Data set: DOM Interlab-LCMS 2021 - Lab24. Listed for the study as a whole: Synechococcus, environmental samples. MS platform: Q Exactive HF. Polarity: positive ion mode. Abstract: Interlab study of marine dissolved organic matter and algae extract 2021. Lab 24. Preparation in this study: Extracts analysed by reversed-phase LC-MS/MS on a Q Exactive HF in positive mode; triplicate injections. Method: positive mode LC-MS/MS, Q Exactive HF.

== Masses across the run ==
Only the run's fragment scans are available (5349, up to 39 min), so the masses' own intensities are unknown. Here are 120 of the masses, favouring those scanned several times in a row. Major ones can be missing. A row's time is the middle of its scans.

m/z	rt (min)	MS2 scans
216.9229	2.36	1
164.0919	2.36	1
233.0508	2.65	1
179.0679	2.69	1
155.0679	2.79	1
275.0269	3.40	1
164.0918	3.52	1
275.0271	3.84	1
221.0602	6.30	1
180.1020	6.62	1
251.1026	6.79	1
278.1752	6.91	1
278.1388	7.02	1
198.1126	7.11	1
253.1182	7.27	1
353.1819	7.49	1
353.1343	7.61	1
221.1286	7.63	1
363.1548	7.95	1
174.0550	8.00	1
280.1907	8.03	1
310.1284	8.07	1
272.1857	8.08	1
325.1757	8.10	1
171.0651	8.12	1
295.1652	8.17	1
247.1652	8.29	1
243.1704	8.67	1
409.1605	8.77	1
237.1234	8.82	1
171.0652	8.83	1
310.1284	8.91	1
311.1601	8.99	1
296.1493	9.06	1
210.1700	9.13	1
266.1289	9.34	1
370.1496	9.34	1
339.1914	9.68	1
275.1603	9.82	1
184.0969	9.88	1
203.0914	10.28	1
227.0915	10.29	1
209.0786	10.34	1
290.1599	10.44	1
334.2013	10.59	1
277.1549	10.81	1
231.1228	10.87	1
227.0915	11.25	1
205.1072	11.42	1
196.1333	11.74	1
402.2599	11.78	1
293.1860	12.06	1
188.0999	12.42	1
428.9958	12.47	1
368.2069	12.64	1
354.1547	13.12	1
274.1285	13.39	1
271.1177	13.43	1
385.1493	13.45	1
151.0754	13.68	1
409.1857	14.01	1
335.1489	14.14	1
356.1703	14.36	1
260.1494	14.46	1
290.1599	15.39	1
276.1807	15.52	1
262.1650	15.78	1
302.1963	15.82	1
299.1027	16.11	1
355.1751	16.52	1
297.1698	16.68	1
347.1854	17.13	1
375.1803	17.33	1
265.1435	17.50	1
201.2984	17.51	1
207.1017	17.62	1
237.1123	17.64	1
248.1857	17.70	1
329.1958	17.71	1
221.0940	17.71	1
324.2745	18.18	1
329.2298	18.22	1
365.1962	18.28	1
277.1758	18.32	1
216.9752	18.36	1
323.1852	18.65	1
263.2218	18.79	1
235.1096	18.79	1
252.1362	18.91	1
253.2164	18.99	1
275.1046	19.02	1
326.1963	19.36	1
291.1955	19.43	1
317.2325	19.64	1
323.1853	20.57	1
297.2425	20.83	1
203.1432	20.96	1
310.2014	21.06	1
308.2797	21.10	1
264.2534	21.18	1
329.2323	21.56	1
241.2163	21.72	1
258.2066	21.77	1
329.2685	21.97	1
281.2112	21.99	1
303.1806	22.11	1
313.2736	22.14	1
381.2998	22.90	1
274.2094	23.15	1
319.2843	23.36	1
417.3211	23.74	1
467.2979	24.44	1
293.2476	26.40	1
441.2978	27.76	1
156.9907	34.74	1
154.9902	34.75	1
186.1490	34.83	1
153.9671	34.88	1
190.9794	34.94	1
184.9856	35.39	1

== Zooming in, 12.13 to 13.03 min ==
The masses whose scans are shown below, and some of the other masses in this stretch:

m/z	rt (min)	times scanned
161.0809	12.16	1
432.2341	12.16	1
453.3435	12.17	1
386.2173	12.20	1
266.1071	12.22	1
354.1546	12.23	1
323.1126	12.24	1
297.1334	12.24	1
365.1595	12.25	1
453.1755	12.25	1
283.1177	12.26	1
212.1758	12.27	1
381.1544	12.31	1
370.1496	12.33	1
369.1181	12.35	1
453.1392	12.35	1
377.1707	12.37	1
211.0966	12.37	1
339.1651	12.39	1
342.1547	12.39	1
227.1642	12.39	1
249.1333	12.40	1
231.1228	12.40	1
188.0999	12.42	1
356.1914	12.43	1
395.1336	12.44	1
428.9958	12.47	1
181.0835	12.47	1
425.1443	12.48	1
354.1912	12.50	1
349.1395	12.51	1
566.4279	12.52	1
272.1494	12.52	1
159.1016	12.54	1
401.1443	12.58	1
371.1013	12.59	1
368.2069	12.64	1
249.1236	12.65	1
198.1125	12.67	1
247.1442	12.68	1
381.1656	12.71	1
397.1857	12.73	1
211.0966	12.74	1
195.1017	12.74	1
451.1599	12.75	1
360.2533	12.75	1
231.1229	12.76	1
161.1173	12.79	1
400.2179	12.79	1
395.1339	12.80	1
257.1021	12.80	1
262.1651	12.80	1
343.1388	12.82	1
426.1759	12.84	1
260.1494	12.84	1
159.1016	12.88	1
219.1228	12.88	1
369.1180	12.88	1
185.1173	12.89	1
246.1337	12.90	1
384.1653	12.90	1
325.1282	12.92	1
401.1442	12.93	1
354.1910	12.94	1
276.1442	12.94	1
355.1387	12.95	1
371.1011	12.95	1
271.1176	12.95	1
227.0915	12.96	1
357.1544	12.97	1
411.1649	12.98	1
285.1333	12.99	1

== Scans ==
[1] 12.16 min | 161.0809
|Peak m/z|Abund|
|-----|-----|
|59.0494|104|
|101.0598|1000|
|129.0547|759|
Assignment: Likely formula C7H12O4 ([M+H]+, ion C7H13O4+).
Peaks:
129.0547: C6H9O3+
101.0598: C5H9O2+
59.0494: C3H7O+
Possible structures for C7H12O4 [M+H]+ (probability):
0.37 Dimethyl glutarate, COC(=O)CCCC(=O)OC
0.04 Methyl hexanedioate, COC(=O)CCCCC(=O)O
0.03 dimethyl 2-methylbutanedioate, COC(=O)CC(C)C(=O)OC
0.56 something else

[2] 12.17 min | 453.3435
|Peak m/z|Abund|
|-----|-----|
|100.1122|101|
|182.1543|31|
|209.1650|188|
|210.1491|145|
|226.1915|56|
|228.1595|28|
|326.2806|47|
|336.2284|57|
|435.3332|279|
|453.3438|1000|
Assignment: Composition C24H45N4O4+; not identified further. Likely class: Lactams.
Peaks:
453.3438: precursor
435.3332: C24H43N4O3+
336.2284: C18H30N3O3+
326.2806: C18H36N3O2+
228.1595: C12H22NO3+
226.1915: C12H24N3O+
210.1491: C12H20NO2+
209.1650: C12H21N2O+
182.1543: C11H20NO+
100.1122: C6H14N+

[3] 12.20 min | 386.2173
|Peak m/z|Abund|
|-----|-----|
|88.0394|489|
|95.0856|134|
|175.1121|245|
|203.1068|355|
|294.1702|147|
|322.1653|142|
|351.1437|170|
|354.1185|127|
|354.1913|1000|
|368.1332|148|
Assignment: Likely formula C19H31NO7 ([M+H]+, ion C19H32NO7+).
Peaks:
354.1913: C18H28NO6+
322.1653: C17H24NO5+
294.1702: C16H24NO4+
203.1068: C13H15O2+
175.1121: C12H15O+
95.0856: C7H11+
88.0394: C3H6NO2+

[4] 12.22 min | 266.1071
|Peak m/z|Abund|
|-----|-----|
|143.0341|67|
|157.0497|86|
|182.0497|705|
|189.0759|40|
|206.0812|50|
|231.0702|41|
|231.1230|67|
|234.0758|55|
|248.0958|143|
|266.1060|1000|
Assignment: Likely calcium adduct ion: CaC12H20NO3+.

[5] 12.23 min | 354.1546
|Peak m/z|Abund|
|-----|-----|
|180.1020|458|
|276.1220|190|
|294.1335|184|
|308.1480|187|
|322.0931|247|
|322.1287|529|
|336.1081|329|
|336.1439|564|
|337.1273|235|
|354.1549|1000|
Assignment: Composition C17H24NO7+; not identified further.
Peaks:
354.1549: precursor
336.1439: C17H22NO6+
322.1287: C16H20NO6+
294.1335: C15H20NO5+
180.1020: C10H14NO2+

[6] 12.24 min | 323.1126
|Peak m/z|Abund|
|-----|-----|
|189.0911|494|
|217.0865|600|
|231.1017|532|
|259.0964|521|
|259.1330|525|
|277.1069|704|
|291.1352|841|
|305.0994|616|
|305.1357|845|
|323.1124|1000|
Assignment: Ion formula probably C16H19O7+.
Peaks:
323.1124: precursor
277.1069: C15H17O5+
259.0964: C15H15O4+
231.1017: C14H15O3+
217.0865: C13H13O3+
189.0911: C12H13O2+

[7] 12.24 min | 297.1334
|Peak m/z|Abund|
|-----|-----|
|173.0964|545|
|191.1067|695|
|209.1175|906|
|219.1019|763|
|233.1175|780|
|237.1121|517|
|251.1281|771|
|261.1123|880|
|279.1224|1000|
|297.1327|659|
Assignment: Likely formula C15H20O6 ([M+H]+, ion C15H21O6+).
Peaks:
297.1327: precursor
279.1224: C15H19O5+
261.1123: C15H17O4+
251.1281: C14H19O4+
237.1121: C13H17O4+
233.1175: C14H17O3+
219.1019: C13H15O3+
209.1175: C12H17O3+
191.1067: C12H15O2+
173.0964: C12H13O+
Possible structures for C15H20O6 [M+H]+ (probability):
0.11 Cyclocalopin A, CC1=CCC2(C(O)C1=O)C1C(C)COC(=O)C1OC2(C)O
0.89 something else

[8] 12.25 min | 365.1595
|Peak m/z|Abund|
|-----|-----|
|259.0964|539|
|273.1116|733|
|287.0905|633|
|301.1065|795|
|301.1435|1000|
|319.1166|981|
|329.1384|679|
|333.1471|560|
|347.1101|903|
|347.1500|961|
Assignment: Likely formula C19H24O7 ([M+H]+, ion C19H25O7+).
Peaks:
347.1500: C19H23O6+
329.1384: C19H21O5+
301.1435: C18H21O4+
301.1065: C17H17O5+
273.1116: C16H17O4+
259.0964: C15H15O4+

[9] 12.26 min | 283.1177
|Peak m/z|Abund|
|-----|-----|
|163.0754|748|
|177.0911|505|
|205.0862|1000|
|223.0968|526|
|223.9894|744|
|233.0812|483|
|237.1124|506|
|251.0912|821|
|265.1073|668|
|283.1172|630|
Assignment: Composition C14H19O6+; not identified further.
Peaks:
283.1172: precursor
265.1073: C14H17O5+
251.0912: C13H15O5+
237.1124: C13H17O4+
233.0812: C13H13O4+
223.0968: C12H15O4+
205.0862: C12H13O3+
177.0911: C11H13O2+
163.0754: C10H11O2+

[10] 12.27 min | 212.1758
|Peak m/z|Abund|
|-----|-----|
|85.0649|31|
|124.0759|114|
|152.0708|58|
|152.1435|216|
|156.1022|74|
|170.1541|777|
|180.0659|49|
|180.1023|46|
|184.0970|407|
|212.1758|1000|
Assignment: Likely formula C11H21N3O ([M+H]+, ion C11H22N3O+). This scan alone may not settle the call.
Peaks:
212.1758: precursor
170.1541: C10H20NO+
152.1435: C10H18N+
124.0759: C7H10NO+
85.0649: C5H9O+

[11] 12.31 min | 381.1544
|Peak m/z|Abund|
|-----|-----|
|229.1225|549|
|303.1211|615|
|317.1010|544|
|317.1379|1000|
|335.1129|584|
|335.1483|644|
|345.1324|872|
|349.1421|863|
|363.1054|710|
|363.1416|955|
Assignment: Likely formula C19H24O8 ([M+H]+, ion C19H25O8+).
Peaks:
335.1129: C17H19O7+
317.1379: C18H21O5+
229.1225: C15H17O2+

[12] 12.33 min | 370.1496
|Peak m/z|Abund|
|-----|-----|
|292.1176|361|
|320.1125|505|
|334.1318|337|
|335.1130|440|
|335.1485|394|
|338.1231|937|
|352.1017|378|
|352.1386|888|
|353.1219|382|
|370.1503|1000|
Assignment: Composition C17H24NO8+; not identified further.
Peaks:
370.1503: precursor
352.1386: C17H22NO7+
338.1231: C16H20NO7+
335.1130: C17H19O7+
320.1125: C16H18NO6+
292.1176: C15H18NO5+

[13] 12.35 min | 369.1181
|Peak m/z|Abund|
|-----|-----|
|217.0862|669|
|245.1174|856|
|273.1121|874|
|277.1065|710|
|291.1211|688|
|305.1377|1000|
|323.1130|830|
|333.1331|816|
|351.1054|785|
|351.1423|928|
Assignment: Likely formula C17H20O9 ([M+H]+, ion C17H21O9+).
Peaks:
323.1130: C16H19O7+
277.1065: C15H17O5+
273.1121: C16H17O4+
245.1174: C15H17O3+
217.0862: C13H13O3+

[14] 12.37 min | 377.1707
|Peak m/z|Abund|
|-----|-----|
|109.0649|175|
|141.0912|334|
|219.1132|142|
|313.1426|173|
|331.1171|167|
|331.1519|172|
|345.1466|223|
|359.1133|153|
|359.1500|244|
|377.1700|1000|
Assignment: Small ions: 141.0912 C8H13O2+, 109.0649 C7H9O+.

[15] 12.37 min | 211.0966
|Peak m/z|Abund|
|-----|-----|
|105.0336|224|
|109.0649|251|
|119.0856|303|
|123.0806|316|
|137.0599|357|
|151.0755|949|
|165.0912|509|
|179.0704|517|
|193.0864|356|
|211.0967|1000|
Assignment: Composition C11H15O4+; not identified further.
Peaks:
211.0967: precursor
193.0864: C11H13O3+
179.0704: C10H11O3+
165.0912: C10H13O2+
151.0755: C9H11O2+
137.0599: C8H9O2+
123.0806: C8H11O+
119.0856: C9H11+
109.0649: C7H9O+
105.0336: C7H5O+

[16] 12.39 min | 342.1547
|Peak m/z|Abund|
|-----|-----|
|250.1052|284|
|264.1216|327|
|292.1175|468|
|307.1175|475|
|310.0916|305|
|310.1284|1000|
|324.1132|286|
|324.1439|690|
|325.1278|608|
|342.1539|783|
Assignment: Composition C16H24NO7+; not identified further.
Peaks:
342.1539: precursor
325.1278: C16H21O7+
324.1439: C16H22NO6+
310.1284: C15H20NO6+
307.1175: C16H19O6+
292.1175: C15H18NO5+

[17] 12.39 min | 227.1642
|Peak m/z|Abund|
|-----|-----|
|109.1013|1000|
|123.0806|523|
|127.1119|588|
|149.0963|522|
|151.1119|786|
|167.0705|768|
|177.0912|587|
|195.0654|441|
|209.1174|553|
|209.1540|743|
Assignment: Composition C13H23O3+; not identified further.
Peaks:
209.1540: C13H21O2+
151.1119: C10H15O+
149.0963: C10H13O+
127.1119: C8H15O+
123.0806: C8H11O+
109.1013: C8H13+

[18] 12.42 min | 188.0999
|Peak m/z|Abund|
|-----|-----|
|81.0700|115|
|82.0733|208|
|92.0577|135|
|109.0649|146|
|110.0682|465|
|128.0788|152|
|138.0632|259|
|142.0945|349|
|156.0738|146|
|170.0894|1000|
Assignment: Composition C9H15O4+; not identified further. The selected precursor is its M+1 isotope peak.

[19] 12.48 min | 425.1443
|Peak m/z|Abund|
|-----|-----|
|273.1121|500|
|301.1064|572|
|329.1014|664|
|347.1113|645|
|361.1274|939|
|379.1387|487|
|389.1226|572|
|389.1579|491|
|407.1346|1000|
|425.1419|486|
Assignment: Likely formula C20H24O10 ([M+H]+, ion C20H25O10+).
Peaks:
425.1419: precursor
407.1346: C20H23O9+
389.1226: C20H21O8+
379.1387: C19H23O8+
329.1014: C18H17O6+
273.1121: C16H17O4+

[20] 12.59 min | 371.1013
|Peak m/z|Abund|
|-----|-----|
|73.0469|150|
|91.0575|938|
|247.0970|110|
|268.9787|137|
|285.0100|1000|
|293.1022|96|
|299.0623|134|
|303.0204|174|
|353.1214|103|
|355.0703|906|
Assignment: Reads as siloxane background ion.

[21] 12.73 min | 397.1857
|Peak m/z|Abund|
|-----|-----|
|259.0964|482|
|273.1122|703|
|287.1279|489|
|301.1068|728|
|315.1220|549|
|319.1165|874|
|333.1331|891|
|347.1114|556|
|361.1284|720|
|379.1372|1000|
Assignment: Likely formula C20H28O8 ([M+H]+, ion C20H29O8+).

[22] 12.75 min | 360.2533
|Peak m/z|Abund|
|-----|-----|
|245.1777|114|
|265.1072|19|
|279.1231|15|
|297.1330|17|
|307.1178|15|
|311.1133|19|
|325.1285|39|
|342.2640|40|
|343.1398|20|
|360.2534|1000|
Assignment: Ion formula probably C22H34NO3+.

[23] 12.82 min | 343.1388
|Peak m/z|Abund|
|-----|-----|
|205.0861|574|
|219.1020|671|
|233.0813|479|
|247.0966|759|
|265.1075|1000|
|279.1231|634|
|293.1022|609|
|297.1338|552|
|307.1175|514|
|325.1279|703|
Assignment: Likely formula C16H22O8 ([M+H]+, ion C16H23O8+).
Peaks:
325.1279: C16H21O7+
307.1175: C16H19O6+
297.1338: C15H21O6+
293.1022: C15H17O6+
279.1231: C15H19O5+
265.1075: C14H17O5+
247.0966: C14H15O4+
233.0813: C13H13O4+
219.1020: C13H15O3+
205.0861: C12H13O3+

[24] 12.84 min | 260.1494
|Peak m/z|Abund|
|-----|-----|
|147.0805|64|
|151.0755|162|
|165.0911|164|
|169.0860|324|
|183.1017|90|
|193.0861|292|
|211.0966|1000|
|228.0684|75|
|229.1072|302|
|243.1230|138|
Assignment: Composition C12H22NO5+; not identified further.
Peaks:
243.1230: C12H19O5+
229.1072: C11H17O5+
211.0966: C11H15O4+
193.0861: C11H13O3+
183.1017: C10H15O3+
169.0860: C9H13O3+
165.0911: C10H13O2+
151.0755: C9H11O2+
147.0805: C10H11O+

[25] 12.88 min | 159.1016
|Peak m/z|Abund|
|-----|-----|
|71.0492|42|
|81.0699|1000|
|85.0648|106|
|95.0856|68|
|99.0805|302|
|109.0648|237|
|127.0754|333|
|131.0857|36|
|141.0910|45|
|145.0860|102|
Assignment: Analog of Terrein (CCCC1CC(=O)C(=O)C1=O); mass difference +4.0313, +H4. (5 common, 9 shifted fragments) Formula C8H14O3, [M+H]+. Treat the relationship as a lead only.
Peaks:
141.0910: C8H13O2+
127.0754: C7H11O2+
109.0648: C7H9O+
99.0805: C6H11O+
95.0856: C7H11+
85.0648: C5H9O+
81.0699: C6H9+
71.0492: C4H7O+

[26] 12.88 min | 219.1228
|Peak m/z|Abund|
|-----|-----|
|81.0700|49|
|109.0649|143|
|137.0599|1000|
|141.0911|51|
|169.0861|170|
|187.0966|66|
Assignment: Likely formula C10H18O5 ([M+H]+, ion C10H19O5+).
Peaks:
187.0966: C9H15O4+
169.0861: C9H13O3+
141.0911: C8H13O2+
137.0599: C8H9O2+
109.0649: C7H9O+
81.0700: C6H9+

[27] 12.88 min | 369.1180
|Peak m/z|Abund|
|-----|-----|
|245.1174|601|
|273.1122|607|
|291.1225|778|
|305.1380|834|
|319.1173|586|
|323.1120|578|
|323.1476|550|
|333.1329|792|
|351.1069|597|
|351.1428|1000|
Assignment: Likely formula C17H20O9 ([M+H]+, ion C17H21O9+).
Peaks:
351.1069: C17H19O8+
323.1120: C16H19O7+
291.1225: C16H19O5+
273.1122: C16H17O4+
245.1174: C15H17O3+

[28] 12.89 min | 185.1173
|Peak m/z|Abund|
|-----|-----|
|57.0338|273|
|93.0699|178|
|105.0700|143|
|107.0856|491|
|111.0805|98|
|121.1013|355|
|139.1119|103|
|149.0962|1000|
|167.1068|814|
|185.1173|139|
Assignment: Level 3: related to the [M+H]+ ion of Loliolide, CC1(C)CC(O)CC2(C)OC(=O)C=C12, with -C (-12.0000 Da). 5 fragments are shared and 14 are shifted. Likely C10H16O3, observed as [M+H]+. The formula is firmer than the structure.
Peaks:
185.1173: precursor
167.1068: C10H15O2+
149.0962: C10H13O+
139.1119: C9H15O+
121.1013: C9H13+
111.0805: C7H11O+
107.0856: C8H11+
105.0700: C8H9+
93.0699: C7H9+

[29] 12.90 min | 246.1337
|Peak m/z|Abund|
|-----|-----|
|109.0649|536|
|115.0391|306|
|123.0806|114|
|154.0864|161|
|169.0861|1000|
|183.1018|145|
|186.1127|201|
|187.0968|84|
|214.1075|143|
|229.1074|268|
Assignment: Composition C11H20NO5+; not identified further.
Peaks:
229.1074: C11H17O5+
214.1075: C10H16NO4+
187.0968: C9H15O4+
186.1127: C9H16NO3+
183.1018: C10H15O3+
169.0861: C9H13O3+
154.0864: C8H12NO2+
123.0806: C8H11O+
115.0391: C5H7O3+
109.0649: C7H9O+

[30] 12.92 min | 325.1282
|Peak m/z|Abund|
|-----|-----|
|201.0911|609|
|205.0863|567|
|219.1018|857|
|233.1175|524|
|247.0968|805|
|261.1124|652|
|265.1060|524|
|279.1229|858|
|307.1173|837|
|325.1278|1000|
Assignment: Likely formula C16H20O7 ([M+H]+, ion C16H21O7+).
Peaks:
325.1278: precursor
307.1173: C16H19O6+
279.1229: C15H19O5+
261.1124: C15H17O4+
247.0968: C14H15O4+
233.1175: C14H17O3+
219.1018: C13H15O3+
205.0863: C12H13O3+
201.0911: C13H13O2+

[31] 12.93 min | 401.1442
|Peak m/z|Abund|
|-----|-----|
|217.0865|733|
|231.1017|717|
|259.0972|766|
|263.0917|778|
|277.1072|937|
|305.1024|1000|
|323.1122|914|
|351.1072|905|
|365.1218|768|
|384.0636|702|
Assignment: Likely formula C18H24O10 ([M+H]+, ion C18H25O10+).
Peaks:
351.1072: C17H19O8+
323.1122: C16H19O7+
305.1024: C16H17O6+
277.1072: C15H17O5+
263.0917: C14H15O5+
259.0972: C15H15O4+
231.1017: C14H15O3+
217.0865: C13H13O3+

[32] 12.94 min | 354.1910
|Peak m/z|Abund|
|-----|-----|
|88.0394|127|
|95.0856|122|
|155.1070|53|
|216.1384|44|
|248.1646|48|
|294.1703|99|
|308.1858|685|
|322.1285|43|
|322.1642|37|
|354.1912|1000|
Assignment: Likely formula C18H27NO6 ([M+H]+, ion C18H28NO6+). Likely class: Carboxylic acids and derivatives.
Peaks:
354.1912: precursor
308.1858: C17H26NO4+
294.1703: C16H24NO4+
248.1646: C15H22NO2+
216.1384: C14H18NO+
155.1070: C9H15O2+
95.0856: C7H11+
88.0394: C3H6NO2+

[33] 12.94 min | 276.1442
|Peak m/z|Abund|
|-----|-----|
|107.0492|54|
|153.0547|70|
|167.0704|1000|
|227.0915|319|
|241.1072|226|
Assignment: Likely formula C12H18O6 ([M+NH4]+, ion C12H22NO6+).
Peaks:
241.1072: C12H17O5+
227.0915: C11H15O5+
167.0704: C9H11O3+
107.0492: C7H7O+

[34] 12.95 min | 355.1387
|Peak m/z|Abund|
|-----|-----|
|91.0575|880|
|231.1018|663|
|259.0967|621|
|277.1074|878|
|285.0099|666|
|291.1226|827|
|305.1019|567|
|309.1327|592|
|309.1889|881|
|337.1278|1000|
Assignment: Likely formula C17H22O8 ([M+H]+, ion C17H23O8+).
Peaks:
337.1278: C17H21O7+
309.1327: C16H21O6+
305.1019: C16H17O6+
291.1226: C16H19O5+
277.1074: C15H17O5+
259.0967: C15H15O4+
231.1018: C14H15O3+

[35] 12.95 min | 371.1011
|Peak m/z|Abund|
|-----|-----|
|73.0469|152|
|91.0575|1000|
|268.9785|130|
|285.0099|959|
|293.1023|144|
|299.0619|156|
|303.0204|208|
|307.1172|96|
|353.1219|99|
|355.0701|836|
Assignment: Reads as siloxane background ion.

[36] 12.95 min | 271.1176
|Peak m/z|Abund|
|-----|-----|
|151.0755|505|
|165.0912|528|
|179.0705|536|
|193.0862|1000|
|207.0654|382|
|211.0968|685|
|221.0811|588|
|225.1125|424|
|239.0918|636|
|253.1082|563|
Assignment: Composition C13H19O6+; not identified further.
Peaks:
253.1082: C13H17O5+
239.0918: C12H15O5+
225.1125: C12H17O4+
221.0811: C12H13O4+
211.0968: C11H15O4+
207.0654: C11H11O4+
193.0862: C11H13O3+
179.0705: C10H11O3+
165.0912: C10H13O2+
151.0755: C9H11O2+

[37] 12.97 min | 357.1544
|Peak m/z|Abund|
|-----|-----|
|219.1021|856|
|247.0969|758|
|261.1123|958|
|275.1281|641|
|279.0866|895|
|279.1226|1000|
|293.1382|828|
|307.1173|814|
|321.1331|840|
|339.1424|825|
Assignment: Likely formula C17H24O8 ([M+H]+, ion C17H25O8+).
Peaks:
321.1331: C17H21O6+
307.1173: C16H19O6+
293.1382: C16H21O5+
279.1226: C15H19O5+
279.0866: C14H15O6+
275.1281: C16H19O4+
261.1123: C15H17O4+
247.0969: C14H15O4+
219.1021: C13H15O3+

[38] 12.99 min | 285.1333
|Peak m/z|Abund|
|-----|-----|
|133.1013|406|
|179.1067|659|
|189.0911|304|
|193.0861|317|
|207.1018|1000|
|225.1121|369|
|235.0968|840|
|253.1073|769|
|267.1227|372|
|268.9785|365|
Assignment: Likely formula C14H20O6 ([M+H]+, ion C14H21O6+).
Peaks:
267.1227: C14H19O5+
253.1073: C13H17O5+
235.0968: C13H15O4+
225.1121: C12H17O4+
207.1018: C12H15O3+
193.0861: C11H13O3+
189.0911: C12H13O2+
179.1067: C11H15O2+
133.1013: C10H13+

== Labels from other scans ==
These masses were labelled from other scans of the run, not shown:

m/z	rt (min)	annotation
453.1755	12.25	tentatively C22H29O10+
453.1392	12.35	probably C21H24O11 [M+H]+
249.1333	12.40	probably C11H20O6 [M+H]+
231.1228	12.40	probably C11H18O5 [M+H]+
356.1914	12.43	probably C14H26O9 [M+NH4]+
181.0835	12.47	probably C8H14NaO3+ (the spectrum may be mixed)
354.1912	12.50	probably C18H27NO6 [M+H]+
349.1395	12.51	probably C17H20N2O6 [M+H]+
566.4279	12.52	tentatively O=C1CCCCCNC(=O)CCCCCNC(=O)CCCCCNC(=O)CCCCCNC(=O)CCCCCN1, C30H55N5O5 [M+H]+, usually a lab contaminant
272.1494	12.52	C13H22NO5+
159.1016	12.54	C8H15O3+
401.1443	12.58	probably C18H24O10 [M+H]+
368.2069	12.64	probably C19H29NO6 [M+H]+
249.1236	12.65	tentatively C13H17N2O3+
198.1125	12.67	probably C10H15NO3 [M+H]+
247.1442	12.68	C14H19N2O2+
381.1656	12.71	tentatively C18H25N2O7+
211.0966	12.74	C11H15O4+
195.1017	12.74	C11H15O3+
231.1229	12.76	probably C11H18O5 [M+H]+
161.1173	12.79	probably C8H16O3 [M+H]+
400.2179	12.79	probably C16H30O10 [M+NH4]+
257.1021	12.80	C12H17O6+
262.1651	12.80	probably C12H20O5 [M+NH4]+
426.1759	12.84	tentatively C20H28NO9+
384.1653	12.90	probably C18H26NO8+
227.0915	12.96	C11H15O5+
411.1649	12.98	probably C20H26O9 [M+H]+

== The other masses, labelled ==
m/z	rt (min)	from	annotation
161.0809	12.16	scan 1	probably C7H12O4 [M+H]+
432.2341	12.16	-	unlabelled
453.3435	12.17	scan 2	C24H45N4O4+
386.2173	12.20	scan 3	probably C19H31NO7 [M+H]+
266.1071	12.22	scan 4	probably a calcium adduct ion
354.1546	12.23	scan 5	C17H24NO7+
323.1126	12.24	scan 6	tentatively C16H19O7+
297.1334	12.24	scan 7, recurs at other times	probably C15H20O6 [M+H]+ (perhaps background, or a peak's tail)
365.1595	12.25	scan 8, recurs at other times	probably C19H24O7 [M+H]+ (perhaps background, or a peak's tail)
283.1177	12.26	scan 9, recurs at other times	C14H19O6+ (perhaps background, or a peak's tail)
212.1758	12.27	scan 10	probably C11H21N3O [M+H]+
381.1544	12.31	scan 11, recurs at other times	probably C19H24O8 [M+H]+ (perhaps background, or a peak's tail)
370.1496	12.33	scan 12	C17H24NO8+
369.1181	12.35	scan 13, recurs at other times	probably C17H20O9 [M+H]+ (perhaps background, or a peak's tail)
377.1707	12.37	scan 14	unlabelled
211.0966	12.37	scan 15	C11H15O4+
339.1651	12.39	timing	probably [M+H]+ of the molecule that gives 356.1914 (C14H26O9)
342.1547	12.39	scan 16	C16H24NO7+
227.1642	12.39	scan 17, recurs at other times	C13H23O3+ (perhaps background, or a peak's tail)
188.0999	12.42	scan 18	perhaps an isotope peak of C9H15O4+
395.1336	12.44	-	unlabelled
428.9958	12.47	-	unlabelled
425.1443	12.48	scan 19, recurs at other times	probably C20H24O10 [M+H]+ (perhaps background, or a peak's tail)
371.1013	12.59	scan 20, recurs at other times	probably a siloxane background ion (perhaps background, or a peak's tail)
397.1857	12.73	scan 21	probably C20H28O8 [M+H]+
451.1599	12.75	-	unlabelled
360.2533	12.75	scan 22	tentatively C22H34NO3+
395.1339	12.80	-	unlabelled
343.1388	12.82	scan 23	probably C16H22O8 [M+H]+
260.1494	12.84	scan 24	C12H22NO5+
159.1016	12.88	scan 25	probably C8H14O3 [M+H]+
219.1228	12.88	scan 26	probably C10H18O5 [M+H]+
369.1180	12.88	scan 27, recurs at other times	probably C17H20O9 [M+H]+ (perhaps background, or a peak's tail)
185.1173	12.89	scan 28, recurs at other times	probably C10H16O3 [M+H]+ (perhaps background, or a peak's tail)
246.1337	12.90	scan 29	C11H20NO5+
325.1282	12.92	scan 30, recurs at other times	probably C16H20O7 [M+H]+ (perhaps background, or a peak's tail)
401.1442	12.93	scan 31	probably C18H24O10 [M+H]+
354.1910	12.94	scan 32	probably C18H27NO6 [M+H]+
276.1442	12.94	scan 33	probably C12H18O6 [M+NH4]+
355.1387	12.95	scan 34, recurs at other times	probably C17H22O8 [M+H]+ (perhaps background, or a peak's tail)
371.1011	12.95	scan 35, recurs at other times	probably a siloxane background ion (perhaps background, or a peak's tail)
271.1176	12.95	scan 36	C13H19O6+
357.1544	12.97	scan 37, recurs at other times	probably C17H24O8 [M+H]+ (perhaps background, or a peak's tail)
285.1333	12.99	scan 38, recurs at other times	probably C14H20O6 [M+H]+ (perhaps background, or a peak's tail)

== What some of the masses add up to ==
- At 12.43 min, 2 masses probably come from one molecule, C14H26O9: 356.1914 [M+NH4]+ and 339.1651 [M+H]+.